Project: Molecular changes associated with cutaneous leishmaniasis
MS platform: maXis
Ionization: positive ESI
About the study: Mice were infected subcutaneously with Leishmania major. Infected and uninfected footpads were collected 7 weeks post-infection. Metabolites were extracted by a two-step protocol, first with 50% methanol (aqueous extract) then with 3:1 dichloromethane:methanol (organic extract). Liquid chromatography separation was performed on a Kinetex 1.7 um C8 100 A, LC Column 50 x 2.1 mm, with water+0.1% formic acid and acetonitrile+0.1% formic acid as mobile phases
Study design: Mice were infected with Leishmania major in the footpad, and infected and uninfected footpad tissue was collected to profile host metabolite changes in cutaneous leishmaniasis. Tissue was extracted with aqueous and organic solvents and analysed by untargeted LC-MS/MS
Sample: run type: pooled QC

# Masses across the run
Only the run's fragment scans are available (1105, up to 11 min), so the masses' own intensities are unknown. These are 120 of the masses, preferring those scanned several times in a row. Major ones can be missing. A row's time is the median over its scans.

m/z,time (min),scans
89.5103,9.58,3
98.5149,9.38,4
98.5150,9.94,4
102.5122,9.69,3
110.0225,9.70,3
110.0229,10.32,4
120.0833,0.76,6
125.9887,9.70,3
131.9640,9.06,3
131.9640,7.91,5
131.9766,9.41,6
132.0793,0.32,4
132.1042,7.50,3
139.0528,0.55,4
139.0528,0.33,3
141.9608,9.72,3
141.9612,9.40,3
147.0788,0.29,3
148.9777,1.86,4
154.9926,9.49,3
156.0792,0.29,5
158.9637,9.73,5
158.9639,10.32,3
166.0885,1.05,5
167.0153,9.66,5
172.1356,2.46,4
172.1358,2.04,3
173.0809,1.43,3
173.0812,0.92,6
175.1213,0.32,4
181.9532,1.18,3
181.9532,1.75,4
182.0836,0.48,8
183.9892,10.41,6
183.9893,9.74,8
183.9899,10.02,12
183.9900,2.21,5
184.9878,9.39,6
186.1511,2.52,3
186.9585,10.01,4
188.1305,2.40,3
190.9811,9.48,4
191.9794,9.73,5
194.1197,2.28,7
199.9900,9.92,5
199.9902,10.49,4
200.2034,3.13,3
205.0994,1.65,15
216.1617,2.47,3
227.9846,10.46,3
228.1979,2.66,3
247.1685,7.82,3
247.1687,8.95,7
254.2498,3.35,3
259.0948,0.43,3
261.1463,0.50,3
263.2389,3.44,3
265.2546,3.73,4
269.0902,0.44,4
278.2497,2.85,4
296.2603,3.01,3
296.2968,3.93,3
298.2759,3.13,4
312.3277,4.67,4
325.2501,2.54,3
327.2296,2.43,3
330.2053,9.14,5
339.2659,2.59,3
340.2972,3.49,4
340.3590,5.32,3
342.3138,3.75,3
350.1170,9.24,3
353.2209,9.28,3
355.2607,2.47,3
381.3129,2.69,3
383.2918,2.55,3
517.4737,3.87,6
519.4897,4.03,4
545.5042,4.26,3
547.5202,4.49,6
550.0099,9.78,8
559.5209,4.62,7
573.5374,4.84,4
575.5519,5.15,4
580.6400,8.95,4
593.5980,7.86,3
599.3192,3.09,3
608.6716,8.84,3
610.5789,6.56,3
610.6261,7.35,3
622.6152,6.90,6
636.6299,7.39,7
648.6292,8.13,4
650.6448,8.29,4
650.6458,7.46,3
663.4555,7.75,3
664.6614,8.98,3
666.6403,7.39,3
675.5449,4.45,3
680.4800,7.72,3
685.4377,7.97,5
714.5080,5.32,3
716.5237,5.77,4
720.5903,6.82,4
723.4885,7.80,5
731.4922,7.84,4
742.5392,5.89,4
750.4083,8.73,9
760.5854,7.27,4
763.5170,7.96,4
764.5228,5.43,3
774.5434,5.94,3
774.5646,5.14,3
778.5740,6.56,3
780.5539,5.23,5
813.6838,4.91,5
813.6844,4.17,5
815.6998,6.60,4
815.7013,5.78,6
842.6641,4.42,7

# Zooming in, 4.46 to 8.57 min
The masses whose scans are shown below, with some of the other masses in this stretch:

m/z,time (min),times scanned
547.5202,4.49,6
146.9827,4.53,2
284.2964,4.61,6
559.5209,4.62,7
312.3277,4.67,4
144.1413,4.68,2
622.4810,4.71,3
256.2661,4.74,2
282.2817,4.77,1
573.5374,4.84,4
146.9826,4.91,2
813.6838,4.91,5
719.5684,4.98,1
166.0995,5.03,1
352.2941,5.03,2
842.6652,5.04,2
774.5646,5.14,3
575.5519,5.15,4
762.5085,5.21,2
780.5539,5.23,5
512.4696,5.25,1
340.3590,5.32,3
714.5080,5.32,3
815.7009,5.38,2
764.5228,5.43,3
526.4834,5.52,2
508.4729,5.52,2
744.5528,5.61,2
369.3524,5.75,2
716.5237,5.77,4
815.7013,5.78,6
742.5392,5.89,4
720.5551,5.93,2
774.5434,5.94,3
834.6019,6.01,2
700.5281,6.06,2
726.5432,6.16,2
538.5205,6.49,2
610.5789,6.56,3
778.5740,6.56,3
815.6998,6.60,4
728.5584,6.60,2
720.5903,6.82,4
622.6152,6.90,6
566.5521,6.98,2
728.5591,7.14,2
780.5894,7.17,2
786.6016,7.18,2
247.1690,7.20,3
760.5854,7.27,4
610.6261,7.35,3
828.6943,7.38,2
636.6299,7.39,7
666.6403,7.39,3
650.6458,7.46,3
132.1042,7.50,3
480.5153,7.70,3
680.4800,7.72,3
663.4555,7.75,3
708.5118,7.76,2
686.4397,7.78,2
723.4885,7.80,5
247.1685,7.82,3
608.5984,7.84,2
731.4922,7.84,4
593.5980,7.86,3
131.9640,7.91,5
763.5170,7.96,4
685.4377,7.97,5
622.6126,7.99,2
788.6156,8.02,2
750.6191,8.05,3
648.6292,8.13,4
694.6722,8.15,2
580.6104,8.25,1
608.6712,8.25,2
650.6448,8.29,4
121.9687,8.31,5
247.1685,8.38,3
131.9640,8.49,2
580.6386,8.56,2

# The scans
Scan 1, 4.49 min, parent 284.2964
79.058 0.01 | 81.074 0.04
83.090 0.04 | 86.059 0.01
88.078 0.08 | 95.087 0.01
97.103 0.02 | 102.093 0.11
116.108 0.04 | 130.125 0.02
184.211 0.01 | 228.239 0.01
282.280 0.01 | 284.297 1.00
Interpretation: Fragment formulas: 116.108 C6H14NO+, 95.087 C7H11+, 86.059 C4H8NO+. C18H38NO+; most likely C18H37NO as [M+H]+. No structure assigned.

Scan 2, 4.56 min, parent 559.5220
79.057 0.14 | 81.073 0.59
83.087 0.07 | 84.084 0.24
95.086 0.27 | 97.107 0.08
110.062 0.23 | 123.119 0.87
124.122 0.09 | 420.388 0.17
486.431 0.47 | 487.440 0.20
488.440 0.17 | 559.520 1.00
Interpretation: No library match. No confident formula. Low-mass fragments fit 95.086 C7H11+.

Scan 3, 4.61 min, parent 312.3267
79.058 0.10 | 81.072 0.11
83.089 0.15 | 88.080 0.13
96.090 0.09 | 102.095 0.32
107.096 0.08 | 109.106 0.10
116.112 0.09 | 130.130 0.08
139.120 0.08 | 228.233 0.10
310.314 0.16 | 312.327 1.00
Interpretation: Ion formula probably C20H42NO+.

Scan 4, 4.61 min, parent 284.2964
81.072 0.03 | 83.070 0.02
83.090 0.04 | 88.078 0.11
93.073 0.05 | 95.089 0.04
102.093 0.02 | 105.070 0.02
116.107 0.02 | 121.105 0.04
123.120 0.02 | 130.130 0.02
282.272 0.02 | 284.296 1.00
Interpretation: Ion formula probably C18H38NO+.

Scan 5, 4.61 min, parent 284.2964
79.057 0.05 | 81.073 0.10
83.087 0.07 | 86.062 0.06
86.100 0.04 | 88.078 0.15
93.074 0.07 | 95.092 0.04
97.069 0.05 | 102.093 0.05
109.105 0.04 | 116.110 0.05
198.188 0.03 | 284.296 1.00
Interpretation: Ion formula probably C18H38NO+.

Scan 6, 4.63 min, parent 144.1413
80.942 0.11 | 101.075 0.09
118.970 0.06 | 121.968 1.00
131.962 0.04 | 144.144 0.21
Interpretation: Likely inorganic or metal-containing ion. A better scan would help confirm this.

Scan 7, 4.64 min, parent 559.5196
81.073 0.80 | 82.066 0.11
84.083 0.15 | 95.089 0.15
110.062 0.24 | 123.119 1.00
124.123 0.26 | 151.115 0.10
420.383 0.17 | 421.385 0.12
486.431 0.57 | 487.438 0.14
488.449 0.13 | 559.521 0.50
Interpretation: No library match. No confident formula. Low-mass fragments fit 110.062 C6H8NO+, 82.066 C5H8N+.

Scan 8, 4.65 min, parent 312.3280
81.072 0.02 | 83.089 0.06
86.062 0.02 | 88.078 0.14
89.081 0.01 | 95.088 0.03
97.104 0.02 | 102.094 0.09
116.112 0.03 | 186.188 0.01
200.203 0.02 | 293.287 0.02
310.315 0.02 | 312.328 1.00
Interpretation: Ion formula probably C20H42NO+.

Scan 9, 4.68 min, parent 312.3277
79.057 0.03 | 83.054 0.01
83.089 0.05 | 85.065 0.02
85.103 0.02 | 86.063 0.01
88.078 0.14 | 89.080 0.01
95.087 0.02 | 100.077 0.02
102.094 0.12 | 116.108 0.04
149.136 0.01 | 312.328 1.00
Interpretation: Peaks explained: 116.108 C6H14NO+, 100.077 C5H10NO+, 95.087 C7H11+, 85.065 C5H9O+. C20H42NO+; most likely C20H41NO as [M+H]+. No structure assigned.

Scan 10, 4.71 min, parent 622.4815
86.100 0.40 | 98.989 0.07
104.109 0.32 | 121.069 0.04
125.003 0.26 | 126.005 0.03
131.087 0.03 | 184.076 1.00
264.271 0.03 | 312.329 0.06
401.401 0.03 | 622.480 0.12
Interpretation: Composition C33H69NO7P+; not identified further. Likely class: Glycerophospholipids.

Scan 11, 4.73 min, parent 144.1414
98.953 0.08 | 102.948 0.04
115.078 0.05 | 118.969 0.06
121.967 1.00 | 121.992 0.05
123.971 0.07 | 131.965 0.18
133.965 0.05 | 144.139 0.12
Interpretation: Likely inorganic or metal-containing ion.

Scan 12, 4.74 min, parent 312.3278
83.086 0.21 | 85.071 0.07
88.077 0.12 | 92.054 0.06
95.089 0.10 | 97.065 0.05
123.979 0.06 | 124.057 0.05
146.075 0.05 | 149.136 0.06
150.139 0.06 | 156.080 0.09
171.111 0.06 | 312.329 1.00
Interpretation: Ion formula probably C20H42NO+. A better scan would help confirm this.

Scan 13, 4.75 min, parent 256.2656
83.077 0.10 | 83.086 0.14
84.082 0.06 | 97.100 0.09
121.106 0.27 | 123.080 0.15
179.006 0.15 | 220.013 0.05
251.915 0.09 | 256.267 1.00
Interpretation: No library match. No confident formula. Low-mass fragments fit 84.082 C5H10N+, 83.086 C6H11+.

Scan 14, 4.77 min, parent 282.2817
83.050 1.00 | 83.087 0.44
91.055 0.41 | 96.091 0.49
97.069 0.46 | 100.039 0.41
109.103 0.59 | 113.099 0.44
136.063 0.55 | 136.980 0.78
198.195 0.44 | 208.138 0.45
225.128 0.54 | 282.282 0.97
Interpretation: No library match. No confident formula. Low-mass fragments fit 83.050 C5H7O+.

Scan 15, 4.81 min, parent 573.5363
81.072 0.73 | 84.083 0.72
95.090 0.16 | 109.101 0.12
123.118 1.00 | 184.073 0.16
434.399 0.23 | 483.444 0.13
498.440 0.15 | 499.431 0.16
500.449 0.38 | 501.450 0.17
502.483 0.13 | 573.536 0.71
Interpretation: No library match. No confident formula. Low-mass fragments fit 123.118 C9H15+, 109.101 C8H13+.

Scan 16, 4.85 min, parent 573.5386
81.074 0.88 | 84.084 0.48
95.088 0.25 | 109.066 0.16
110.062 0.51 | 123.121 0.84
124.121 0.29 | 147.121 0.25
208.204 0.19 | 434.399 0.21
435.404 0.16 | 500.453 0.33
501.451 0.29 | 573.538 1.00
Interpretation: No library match. No confident formula.

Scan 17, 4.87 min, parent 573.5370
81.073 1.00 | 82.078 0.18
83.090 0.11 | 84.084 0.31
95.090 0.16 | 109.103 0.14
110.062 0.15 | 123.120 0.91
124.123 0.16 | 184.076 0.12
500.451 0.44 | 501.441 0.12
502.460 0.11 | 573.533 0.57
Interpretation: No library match. No confident formula.

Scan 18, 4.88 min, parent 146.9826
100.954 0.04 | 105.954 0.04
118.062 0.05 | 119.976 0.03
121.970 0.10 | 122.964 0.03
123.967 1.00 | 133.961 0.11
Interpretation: Likely inorganic or metal-containing ion.

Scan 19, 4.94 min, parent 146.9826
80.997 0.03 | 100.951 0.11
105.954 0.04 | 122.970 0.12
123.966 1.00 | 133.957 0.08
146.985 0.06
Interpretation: Likely inorganic or metal-containing ion.

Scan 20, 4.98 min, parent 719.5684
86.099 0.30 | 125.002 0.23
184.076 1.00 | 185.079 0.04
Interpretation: C39H80N2O7P+; most likely C39H79N2O7P as [M+H]+. No structure assigned.

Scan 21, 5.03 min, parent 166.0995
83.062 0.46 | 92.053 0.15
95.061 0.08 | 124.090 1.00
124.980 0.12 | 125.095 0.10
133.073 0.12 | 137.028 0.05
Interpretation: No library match. No confident formula. Mass differences fit C2H2O to 124.090. Low-mass fragments fit 95.061 C5H7N2+.

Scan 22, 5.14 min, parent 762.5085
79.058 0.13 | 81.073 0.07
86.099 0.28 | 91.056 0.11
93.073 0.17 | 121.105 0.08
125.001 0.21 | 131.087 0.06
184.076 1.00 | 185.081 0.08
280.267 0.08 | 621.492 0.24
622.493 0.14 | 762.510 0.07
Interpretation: Composition C43H73NO8P+; not identified further. Likely class: Glycerophospholipids. A better scan would help confirm this.

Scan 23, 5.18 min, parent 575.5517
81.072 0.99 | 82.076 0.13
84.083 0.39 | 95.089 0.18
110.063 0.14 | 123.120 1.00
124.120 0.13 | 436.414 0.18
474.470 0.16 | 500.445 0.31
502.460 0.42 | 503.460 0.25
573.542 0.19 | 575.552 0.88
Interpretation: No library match. No confident formula.

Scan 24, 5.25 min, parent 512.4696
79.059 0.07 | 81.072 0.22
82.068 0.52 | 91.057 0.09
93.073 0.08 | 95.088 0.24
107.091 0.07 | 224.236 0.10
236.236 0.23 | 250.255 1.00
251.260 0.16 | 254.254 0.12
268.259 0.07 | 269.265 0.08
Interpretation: Assigned product ions: 250.255 C17H32N+, 236.236 C16H30N+, 224.236 C15H30N+. Ion formula probably C31H62NO4+.

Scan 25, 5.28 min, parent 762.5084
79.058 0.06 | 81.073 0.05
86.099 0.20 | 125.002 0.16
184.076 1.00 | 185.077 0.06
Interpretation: Ion formula probably C41H74NNaO8P+. Likely class: Glycerophospholipids.

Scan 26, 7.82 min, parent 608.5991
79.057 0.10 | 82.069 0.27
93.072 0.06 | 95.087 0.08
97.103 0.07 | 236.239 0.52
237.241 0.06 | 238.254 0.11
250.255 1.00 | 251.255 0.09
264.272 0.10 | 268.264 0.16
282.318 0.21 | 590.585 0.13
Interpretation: Fragments: 282.318 C19H40N+, 268.264 C17H34NO+, 250.255 C17H32N+, 236.239 C16H30N+. C39H78NO3+; most likely C39H77NO3 as [M+H]+. No structure assigned. Likely class: Sphingolipids.

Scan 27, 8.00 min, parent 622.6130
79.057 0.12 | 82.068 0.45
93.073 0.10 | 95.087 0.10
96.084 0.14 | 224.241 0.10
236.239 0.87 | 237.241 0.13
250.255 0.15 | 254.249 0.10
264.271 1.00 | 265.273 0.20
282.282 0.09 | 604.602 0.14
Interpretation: Peaks explained: 604.602 C40H78NO2+, 250.255 C17H32N+, 236.239 C16H30N+. ceramide; Cer 40:1;O2; C40H79NO3; [M+H]+. Only the total of carbons and double bonds is known.

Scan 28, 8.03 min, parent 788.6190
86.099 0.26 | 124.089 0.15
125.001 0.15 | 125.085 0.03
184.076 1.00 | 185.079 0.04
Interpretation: Assigned product ions: 184.076 C12H10NO+, 125.001 C2H6O4P+. Lipid: PC 36:1 (C44H86NO8P, [M+H]+).

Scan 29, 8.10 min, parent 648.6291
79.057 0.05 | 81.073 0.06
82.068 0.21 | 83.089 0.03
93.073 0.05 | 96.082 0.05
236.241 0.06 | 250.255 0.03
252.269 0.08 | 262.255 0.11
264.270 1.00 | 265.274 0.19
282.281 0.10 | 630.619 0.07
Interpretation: Fragments: 282.281 C18H36NO+, 264.270 C18H34N+, 262.255 C18H32N+, 252.269 C17H34N+. Cer 18:1;O2/24:1, C42H81NO3, [M+H]+; ceramide by its class-specific fragments. Double-bond positions are not determined.

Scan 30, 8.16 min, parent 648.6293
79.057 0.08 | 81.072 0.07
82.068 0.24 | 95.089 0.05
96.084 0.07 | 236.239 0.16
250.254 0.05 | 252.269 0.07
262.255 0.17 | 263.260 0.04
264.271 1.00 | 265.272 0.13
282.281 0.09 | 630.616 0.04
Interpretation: Peaks explained: 264.271 C18H34N+, 262.255 C18H32N+, 236.239 C16H30N+. Level 3: Cer 18:1;O2/24:1 | C42H81NO3 | [M+H]+.

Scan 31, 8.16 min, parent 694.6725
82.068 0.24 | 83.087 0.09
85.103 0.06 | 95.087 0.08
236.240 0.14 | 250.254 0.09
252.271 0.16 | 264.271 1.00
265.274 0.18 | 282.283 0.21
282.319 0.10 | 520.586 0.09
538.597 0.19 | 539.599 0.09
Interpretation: Assigned ions: 538.597 C36H76NO+, 264.271 C18H34N+, 252.271 C17H34N+. C44H88NO4+; most likely C44H87NO4 as [M+H]+. No structure assigned.

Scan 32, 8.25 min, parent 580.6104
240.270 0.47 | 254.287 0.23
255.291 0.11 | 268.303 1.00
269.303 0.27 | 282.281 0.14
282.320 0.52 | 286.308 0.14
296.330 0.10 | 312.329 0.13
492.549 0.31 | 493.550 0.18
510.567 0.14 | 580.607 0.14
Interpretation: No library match. No confident formula.

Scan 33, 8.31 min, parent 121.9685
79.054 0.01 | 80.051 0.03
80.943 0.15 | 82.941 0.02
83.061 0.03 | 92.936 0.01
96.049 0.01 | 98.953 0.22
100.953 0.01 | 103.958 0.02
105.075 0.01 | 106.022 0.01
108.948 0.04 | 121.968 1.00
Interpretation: Likely inorganic or metal-containing ion.

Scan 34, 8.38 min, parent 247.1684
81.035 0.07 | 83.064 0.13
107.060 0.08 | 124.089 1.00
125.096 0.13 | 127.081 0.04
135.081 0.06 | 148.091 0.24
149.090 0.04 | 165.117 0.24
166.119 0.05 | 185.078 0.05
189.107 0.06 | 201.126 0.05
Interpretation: Ion formula probably C16H23O2+. A better scan would help confirm this.

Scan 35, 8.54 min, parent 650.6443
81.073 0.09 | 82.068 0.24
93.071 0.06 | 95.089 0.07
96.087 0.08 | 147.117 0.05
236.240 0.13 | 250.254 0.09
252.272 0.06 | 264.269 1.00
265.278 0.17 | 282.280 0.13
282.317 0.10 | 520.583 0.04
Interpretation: Fragments: 282.317 C19H40N+, 282.280 C18H36NO+, 264.269 C18H34N+. [M+H]+ of Cer 18:1;O2/24:0, C42H83NO3 (rule-based lipid annotation). Double-bond positions are not determined.

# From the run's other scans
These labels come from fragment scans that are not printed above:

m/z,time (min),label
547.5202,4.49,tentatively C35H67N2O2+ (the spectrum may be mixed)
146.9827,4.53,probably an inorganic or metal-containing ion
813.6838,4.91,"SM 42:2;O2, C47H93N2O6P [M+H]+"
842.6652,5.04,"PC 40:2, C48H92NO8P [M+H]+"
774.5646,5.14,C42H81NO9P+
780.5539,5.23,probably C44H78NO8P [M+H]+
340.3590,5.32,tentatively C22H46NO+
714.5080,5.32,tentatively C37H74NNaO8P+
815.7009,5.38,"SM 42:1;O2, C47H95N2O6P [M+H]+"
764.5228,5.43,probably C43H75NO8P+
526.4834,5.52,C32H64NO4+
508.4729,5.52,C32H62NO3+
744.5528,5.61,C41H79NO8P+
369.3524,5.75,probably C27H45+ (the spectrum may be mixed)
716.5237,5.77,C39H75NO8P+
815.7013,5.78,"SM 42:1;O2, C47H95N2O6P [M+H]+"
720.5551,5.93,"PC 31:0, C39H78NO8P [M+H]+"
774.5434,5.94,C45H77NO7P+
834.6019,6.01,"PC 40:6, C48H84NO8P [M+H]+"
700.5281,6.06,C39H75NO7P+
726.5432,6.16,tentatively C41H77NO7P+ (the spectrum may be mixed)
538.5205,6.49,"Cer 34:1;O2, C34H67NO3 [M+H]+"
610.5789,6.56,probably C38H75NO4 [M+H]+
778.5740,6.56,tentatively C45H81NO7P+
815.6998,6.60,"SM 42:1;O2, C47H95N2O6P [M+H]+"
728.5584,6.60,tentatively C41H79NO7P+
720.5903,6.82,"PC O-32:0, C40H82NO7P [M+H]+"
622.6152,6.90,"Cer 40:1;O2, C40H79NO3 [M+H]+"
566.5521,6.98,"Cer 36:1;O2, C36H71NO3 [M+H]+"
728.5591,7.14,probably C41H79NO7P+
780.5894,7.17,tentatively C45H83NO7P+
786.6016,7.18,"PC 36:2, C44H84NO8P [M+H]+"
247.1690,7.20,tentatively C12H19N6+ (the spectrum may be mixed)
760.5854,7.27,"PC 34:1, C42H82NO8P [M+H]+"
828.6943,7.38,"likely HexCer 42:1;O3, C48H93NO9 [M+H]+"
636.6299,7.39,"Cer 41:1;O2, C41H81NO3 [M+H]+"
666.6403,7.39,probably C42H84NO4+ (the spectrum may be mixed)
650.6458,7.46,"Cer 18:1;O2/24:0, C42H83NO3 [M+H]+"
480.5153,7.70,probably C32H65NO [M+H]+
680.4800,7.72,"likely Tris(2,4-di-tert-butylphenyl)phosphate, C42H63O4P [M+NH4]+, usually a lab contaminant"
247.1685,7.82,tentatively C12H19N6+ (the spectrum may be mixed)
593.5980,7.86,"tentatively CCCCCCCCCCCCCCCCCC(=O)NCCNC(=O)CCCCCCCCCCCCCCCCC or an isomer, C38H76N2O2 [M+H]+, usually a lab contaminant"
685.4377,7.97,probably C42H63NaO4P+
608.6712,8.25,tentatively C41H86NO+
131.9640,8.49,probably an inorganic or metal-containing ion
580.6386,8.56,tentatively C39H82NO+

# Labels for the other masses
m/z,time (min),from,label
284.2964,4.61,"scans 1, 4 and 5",probably C18H37NO [M+H]+
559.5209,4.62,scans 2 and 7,no label
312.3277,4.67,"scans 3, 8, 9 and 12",probably C20H41NO [M+H]+
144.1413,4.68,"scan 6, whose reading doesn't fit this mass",no label
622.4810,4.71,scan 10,C33H69NO7P+
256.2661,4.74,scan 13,no label
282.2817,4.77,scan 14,no label
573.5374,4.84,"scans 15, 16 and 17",no label
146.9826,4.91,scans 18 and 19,probably an inorganic or metal-containing ion
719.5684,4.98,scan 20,probably C39H79N2O7P [M+H]+
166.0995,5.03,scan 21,no label
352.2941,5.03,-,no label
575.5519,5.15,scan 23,no label
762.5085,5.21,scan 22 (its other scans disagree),probably C43H73NO8P+
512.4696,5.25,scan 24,tentatively C31H62NO4+
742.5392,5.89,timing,probably [M+Na]+ of the molecule that gives 720.5551 (PC 31:0)
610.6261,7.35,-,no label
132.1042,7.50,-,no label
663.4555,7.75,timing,"probably [M+H]+ of the molecule that gives 680.4800 (likely Tris(2,4-di-tert-butylphenyl)phosphate), usually a lab contaminant"
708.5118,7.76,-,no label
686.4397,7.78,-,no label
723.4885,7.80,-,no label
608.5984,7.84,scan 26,probably C39H77NO3 [M+H]+
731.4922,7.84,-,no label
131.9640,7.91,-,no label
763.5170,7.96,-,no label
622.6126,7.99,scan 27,"Cer 40:1;O2, C40H79NO3 [M+H]+"
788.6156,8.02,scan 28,"PC 36:1, C44H86NO8P [M+H]+"
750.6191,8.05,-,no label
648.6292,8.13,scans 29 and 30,"Cer 18:1;O2/24:1, C42H81NO3 [M+H]+"
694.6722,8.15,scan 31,probably C44H87NO4 [M+H]+
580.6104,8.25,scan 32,no label
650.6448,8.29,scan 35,"Cer 18:1;O2/24:0, C42H83NO3 [M+H]+"
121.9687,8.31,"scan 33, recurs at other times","probably an inorganic or metal-containing ion (perhaps background, or a peak's tail)"
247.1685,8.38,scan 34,tentatively C16H23O2+

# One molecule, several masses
- At 5.93 min, 2 masses probably come from one molecule, PC 31:0 (C39H78NO8P): 720.5551 [M+H]+ and 742.5392 [M+Na]+.
- At 7.72 min, 2 masses probably come from one molecule, likely Tris(2,4-di-tert-butylphenyl)phosphate (C42H63O4P), usually a lab contaminant: 680.4800 [M+NH4]+ and 663.4555 [M+H]+.